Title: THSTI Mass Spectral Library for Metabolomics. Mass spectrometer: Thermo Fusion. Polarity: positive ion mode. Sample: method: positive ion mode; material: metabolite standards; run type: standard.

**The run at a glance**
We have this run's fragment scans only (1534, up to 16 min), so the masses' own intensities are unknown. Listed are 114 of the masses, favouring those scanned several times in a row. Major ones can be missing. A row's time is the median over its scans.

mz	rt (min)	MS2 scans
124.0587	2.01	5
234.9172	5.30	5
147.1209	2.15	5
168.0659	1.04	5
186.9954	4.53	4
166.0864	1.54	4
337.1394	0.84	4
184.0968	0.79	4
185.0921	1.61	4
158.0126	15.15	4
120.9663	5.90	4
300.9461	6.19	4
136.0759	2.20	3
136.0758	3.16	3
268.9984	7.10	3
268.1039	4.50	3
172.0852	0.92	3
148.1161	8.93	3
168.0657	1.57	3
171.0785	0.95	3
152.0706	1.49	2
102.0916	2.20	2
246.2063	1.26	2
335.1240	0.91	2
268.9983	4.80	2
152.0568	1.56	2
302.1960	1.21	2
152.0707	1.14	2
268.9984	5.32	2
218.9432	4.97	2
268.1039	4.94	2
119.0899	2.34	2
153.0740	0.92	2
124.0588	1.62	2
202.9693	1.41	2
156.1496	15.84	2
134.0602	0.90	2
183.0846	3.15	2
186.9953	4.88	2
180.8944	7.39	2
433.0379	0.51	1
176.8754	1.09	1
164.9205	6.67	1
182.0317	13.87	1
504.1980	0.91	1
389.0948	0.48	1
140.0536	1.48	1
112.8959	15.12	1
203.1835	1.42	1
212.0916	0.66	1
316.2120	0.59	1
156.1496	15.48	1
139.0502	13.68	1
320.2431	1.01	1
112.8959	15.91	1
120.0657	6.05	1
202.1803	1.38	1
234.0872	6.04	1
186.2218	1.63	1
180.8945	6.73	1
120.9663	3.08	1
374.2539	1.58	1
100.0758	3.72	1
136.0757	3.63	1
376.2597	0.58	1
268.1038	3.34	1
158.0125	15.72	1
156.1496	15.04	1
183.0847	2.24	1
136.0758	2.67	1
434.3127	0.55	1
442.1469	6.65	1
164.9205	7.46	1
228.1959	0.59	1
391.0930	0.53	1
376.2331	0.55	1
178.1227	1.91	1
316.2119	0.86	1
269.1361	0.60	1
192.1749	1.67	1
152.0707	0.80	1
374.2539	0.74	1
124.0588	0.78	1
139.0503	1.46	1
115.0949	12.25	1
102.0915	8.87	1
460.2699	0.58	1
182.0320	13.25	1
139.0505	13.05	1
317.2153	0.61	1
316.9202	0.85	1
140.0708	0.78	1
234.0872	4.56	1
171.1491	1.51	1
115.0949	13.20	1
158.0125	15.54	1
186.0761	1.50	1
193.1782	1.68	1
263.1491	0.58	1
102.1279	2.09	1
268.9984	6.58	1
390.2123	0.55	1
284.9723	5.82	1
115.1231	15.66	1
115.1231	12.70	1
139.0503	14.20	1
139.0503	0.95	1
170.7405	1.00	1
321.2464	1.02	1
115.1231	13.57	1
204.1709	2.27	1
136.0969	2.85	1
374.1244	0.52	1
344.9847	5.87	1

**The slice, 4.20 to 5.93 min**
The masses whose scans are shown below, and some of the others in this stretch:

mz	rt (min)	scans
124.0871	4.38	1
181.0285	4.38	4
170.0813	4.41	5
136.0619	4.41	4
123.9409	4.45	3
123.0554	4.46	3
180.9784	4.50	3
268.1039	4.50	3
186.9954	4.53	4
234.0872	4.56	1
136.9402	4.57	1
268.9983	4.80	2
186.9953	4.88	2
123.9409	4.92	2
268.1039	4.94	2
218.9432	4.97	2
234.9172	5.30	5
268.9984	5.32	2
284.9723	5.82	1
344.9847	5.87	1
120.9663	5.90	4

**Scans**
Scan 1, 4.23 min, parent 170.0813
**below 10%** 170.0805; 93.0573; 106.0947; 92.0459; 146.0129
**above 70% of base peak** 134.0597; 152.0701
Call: Tentatively pyridoxine, Cc1ncc(CO)c(CO)c1O (C8H11NO3, [M+H]+). (p = 0.57). Likely class: Pyridines and derivatives.
Peak assignments: m/z 170.0805 precursor; m/z 152.0701 C8H10NO2+ (H2O lost); m/z 134.0597 C8H8NO+ (2 H2O lost)
Chance of each structure for C8H11NO3 [M+H]+: pyridoxine, Cc1ncc(CO)c(CO)c1O (57%); not listed (43%)

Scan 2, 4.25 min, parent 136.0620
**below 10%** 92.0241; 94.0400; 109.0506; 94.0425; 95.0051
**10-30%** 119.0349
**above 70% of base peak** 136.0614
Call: Ion formula C5H6N5+; adduct and structure open. (p = 1.00).
Peak assignments: m/z 136.0614 precursor; m/z 119.0349 C5H3N4+ (NH3 lost); m/z 109.0506 C4H5N4+ (HCN lost); m/z 94.0400 C4H4N3+ (CH2N2 lost); m/z 92.0241 C4H2N3+ (CH4N2 lost)

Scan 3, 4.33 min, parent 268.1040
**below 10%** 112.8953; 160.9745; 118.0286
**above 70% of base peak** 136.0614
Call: Ion C10H14N5O4+, likely [M+H]+ of C10H13N5O4; structure open. (p = 0.73).
Peak assignments: m/z 136.0614 C5H6N5+ (C5H8O4 lost); m/z 118.0286 C7H4NO+ (C3H10N4O3 lost)
Chance of each structure for C10H13N5O4 [M+H]+: 2-(hydroxymethyl)-5-(2-imino-1H-purin-9-yl)oxolane-3,4-diol, N=c1nc2c(c[nH]1)ncn2C1OC(CO)C(O)C1O (14%); Adenosine, Nc1ncnc2c1ncn2C1OC(CO)C(O)C1O (7%); Nc1nncc2c1ncn2C1OC(CO)C(O)C1O (3%); not listed (76%)

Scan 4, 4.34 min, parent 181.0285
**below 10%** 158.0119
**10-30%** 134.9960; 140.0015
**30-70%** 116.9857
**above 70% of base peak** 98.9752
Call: Likely calcium adduct ion: CaC6H9N2O2+. (p = 0.89)

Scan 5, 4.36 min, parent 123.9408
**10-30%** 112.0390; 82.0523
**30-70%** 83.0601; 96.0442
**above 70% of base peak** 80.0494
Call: No annotation.

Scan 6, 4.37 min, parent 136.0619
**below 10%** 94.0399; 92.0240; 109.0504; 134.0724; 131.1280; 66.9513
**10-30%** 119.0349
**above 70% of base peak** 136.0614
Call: Ion formula C5H6N5+; adduct and structure open. (p = 1.00). Likely class: Imidazopyrimidines.
Peak assignments: m/z 136.0614 precursor; m/z 119.0349 C5H3N4+ (NH3 lost); m/z 109.0504 C4H5N4+ (HCN lost); m/z 94.0399 C4H4N3+ (CH2N2 lost); m/z 92.0240 C4H2N3+ (CH4N2 lost)

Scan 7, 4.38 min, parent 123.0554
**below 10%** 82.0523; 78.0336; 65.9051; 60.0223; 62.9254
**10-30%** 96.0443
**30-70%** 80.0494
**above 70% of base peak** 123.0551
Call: Likely Nicotinamide, NC(=O)c1cccnc1 (C6H6N2O, [M+H]+). (p = 0.88). Likely class: Pyridines and derivatives.
Peak assignments: m/z 123.0551 precursor; m/z 96.0443 C5H6NO+ (HCN lost); m/z 80.0494 C5H6N+ (HNCO lost); m/z 78.0336 C5H4N+ (CH3NO lost)
Chance of each structure for C6H6N2O [M+H]+: Nicotinamide, NC(=O)c1cccnc1 (88%); not listed (12%)

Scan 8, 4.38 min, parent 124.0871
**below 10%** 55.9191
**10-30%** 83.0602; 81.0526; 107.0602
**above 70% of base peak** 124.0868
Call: Ion formula C6H10N3+; adduct and structure open. (p = 1.00).
Peak assignments: m/z 124.0868 precursor; m/z 107.0602 C6H7N2+ (NH3 lost); m/z 83.0602 C4H7N2+ (C2H3N lost)

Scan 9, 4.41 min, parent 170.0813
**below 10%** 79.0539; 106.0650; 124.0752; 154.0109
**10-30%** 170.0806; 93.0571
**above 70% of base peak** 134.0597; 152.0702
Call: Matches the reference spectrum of pyridoxine. Formula C8H11NO3, ion [M+H]+, structure Cc1ncc(CO)c(CO)c1O.
Peak assignments: m/z 170.0806 precursor; m/z 152.0702 C8H10NO2+ (H2O lost); m/z 134.0597 C8H8NO+ (2 H2O lost); m/z 124.0752 C7H10NO+ (CH2O2 lost); m/z 106.0650 C7H8N+ (CH2O2 + H2O lost); m/z 79.0539 C6H7+ (C2H5NO3 lost)

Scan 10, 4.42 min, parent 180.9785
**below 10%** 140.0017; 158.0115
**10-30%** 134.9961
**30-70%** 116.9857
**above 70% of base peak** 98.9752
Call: Likely inorganic or metal-containing ion. (p = 0.80)

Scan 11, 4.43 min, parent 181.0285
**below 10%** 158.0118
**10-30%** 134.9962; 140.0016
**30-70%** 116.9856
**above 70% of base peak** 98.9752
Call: Likely calcium adduct ion: CaC6H9N2O2+. (p = 0.89)

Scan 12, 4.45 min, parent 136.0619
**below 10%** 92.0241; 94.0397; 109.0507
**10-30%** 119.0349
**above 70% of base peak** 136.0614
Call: Ion formula C5H6N5+; adduct and structure open. (p = 1.00).
Peak assignments: m/z 136.0614 precursor; m/z 119.0349 C5H3N4+ (NH3 lost); m/z 109.0507 C4H5N4+ (HCN lost); m/z 94.0397 C4H4N3+ (CH2N2 lost); m/z 92.0241 C4H2N3+ (CH4N2 lost)

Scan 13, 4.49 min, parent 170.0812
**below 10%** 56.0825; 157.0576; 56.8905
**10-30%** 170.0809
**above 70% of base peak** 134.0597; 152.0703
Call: Ion C8H12NO3+, likely [M+H]+ of C8H11NO3; structure open. (p = 0.99).
Peak assignments: m/z 170.0809 precursor; m/z 152.0703 C8H10NO2+ (H2O lost); m/z 134.0597 C8H8NO+ (2 H2O lost)
Chance of each structure for C8H11NO3 [M+H]+: pyridoxine, Cc1ncc(CO)c(CO)c1O (48%); 2,5-bis(hydroxymethyl)-4-methylpyridin-3-ol, Cc1c(CO)cnc(CO)c1O (8%); O=CC1CC2(O)CCCN2C1=O (6%); not listed (38%)

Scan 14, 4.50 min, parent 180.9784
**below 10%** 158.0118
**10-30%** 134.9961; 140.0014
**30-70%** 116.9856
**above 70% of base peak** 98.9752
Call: Likely inorganic or metal-containing ion. (p = 0.80)

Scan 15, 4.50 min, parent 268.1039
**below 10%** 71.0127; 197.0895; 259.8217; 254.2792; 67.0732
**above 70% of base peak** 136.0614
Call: Ion C10H14N5O4+, likely [M+H]+ of C10H13N5O4; structure open. (p = 0.88).
Peak assignments: m/z 136.0614 C5H6N5+ (C5H8O4 lost); m/z 71.0127 C3H3O2+ (C7H11N5O2 lost)
Chance of each structure for C10H13N5O4 [M+H]+: Adenosine, Nc1ncnc2c1ncn2C1OC(CO)C(O)C1O (35%); not listed (65%)

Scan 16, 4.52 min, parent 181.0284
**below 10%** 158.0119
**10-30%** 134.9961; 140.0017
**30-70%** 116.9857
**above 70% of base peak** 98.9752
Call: Likely calcium adduct ion: CaC6H9N2O2+. (p = 0.89)

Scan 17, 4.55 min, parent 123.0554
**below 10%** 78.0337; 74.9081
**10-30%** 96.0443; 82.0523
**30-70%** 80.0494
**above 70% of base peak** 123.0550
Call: Tentatively Nicotinamide, NC(=O)c1cccnc1 or a related isomer (C6H6N2O, [M+H]+). (p = 0.52).
Peak assignments: m/z 123.0550 precursor; m/z 96.0443 C5H6NO+ (HCN lost); m/z 80.0494 C5H6N+ (HNCO lost); m/z 78.0337 C5H4N+ (CH3NO lost)
Chance of each structure for C6H6N2O [M+H]+: Nicotinamide, NC(=O)c1cccnc1 (24%); Isonicotinamide, NC(=O)c1ccncc1 (24%); not listed (52%)

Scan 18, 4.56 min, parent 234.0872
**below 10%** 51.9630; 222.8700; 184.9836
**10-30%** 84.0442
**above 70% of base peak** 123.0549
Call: Ion C11H12N3O3+, likely [M+H]+ of C11H11N3O3; structure open. (p = 0.77).
Peak assignments: m/z 123.0549 C6H7N2O+ (C5H5NO2 lost); m/z 84.0442 C4H6NO+ (C7H6N2O2 lost)
Chance of each structure for C11H11N3O3 [M+H]+: N-(2,6-dioxopiperidin-3-yl)pyridine-2-carboxamide, O=C1CCC(NC(=O)c2ccccn2)C(=O)N1 (37%); not listed (63%)

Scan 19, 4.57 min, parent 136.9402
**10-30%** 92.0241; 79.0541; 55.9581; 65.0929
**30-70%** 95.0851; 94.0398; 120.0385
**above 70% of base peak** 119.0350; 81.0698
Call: Unknown.

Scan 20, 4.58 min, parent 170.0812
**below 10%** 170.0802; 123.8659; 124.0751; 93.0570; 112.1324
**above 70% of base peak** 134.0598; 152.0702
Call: Likely pyridoxine, Cc1ncc(CO)c(CO)c1O (C8H11NO3, [M+H]+). (p = 0.75). Likely class: Pyridines and derivatives.
Peak assignments: m/z 170.0802 precursor; m/z 152.0702 C8H10NO2+ (H2O lost); m/z 134.0598 C8H8NO+ (2 H2O lost); m/z 124.0751 C7H10NO+ (CH2O2 lost)
Chance of each structure for C8H11NO3 [M+H]+: pyridoxine, Cc1ncc(CO)c(CO)c1O (75%); not listed (25%)

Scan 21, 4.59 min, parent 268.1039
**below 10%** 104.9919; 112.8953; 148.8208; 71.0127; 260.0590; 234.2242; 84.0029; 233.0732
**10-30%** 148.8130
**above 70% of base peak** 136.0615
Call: Tentatively Adenosine, Nc1ncnc2c1ncn2C1OC(CO)C(O)C1O (C10H13N5O4, [M+H]+). (p = 0.52).
Peak assignments: m/z 136.0615 C5H6N5+ (C5H8O4 lost); m/z 71.0127 C3H3O2+ (C7H11N5O2 lost)
Chance of each structure for C10H13N5O4 [M+H]+: Adenosine, Nc1ncnc2c1ncn2C1OC(CO)C(O)C1O (52%); not listed (48%)

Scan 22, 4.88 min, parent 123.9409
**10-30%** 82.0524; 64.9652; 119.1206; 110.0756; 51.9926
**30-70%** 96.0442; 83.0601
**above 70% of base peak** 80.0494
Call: Not annotated.

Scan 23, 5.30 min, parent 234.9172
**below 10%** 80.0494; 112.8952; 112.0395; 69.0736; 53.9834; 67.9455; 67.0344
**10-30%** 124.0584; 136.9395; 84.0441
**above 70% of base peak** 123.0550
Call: Likely inorganic or metal-containing ion. A better scan would help confirm this. (p = 0.78)

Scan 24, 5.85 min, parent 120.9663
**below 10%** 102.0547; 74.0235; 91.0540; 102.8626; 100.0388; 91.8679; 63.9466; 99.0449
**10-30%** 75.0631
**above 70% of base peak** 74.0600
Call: Unknown.

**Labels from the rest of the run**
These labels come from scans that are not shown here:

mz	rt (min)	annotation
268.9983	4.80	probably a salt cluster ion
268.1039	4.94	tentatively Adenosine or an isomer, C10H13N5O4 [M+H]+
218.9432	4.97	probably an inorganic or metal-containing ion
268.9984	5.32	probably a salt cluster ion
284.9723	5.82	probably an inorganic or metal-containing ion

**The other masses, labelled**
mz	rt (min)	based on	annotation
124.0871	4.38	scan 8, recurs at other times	C6H10N3+ (perhaps background, or a peak's tail)
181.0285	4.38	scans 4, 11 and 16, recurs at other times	probably a calcium adduct ion (perhaps background, or a peak's tail)
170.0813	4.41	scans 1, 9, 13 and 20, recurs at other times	putatively pyridoxine, C8H11NO3 [M+H]+ (perhaps background, or a peak's tail)
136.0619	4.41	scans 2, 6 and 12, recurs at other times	C5H6N5+ (perhaps background, or a peak's tail)
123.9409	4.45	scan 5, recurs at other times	no label (perhaps background, or a peak's tail)
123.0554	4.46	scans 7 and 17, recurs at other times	likely Nicotinamide, C6H6N2O [M+H]+ (perhaps background, or a peak's tail)
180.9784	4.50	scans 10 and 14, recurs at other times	probably an inorganic or metal-containing ion (perhaps background, or a peak's tail)
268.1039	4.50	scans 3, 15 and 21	tentatively Adenosine, C10H13N5O4 [M+H]+
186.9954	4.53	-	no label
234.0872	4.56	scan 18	probably C11H11N3O3 [M+H]+
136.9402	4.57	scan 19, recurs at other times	no label (perhaps background, or a peak's tail)
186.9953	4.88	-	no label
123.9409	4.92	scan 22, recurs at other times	no label (perhaps background, or a peak's tail)
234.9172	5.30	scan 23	probably an inorganic or metal-containing ion
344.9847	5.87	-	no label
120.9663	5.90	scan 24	no label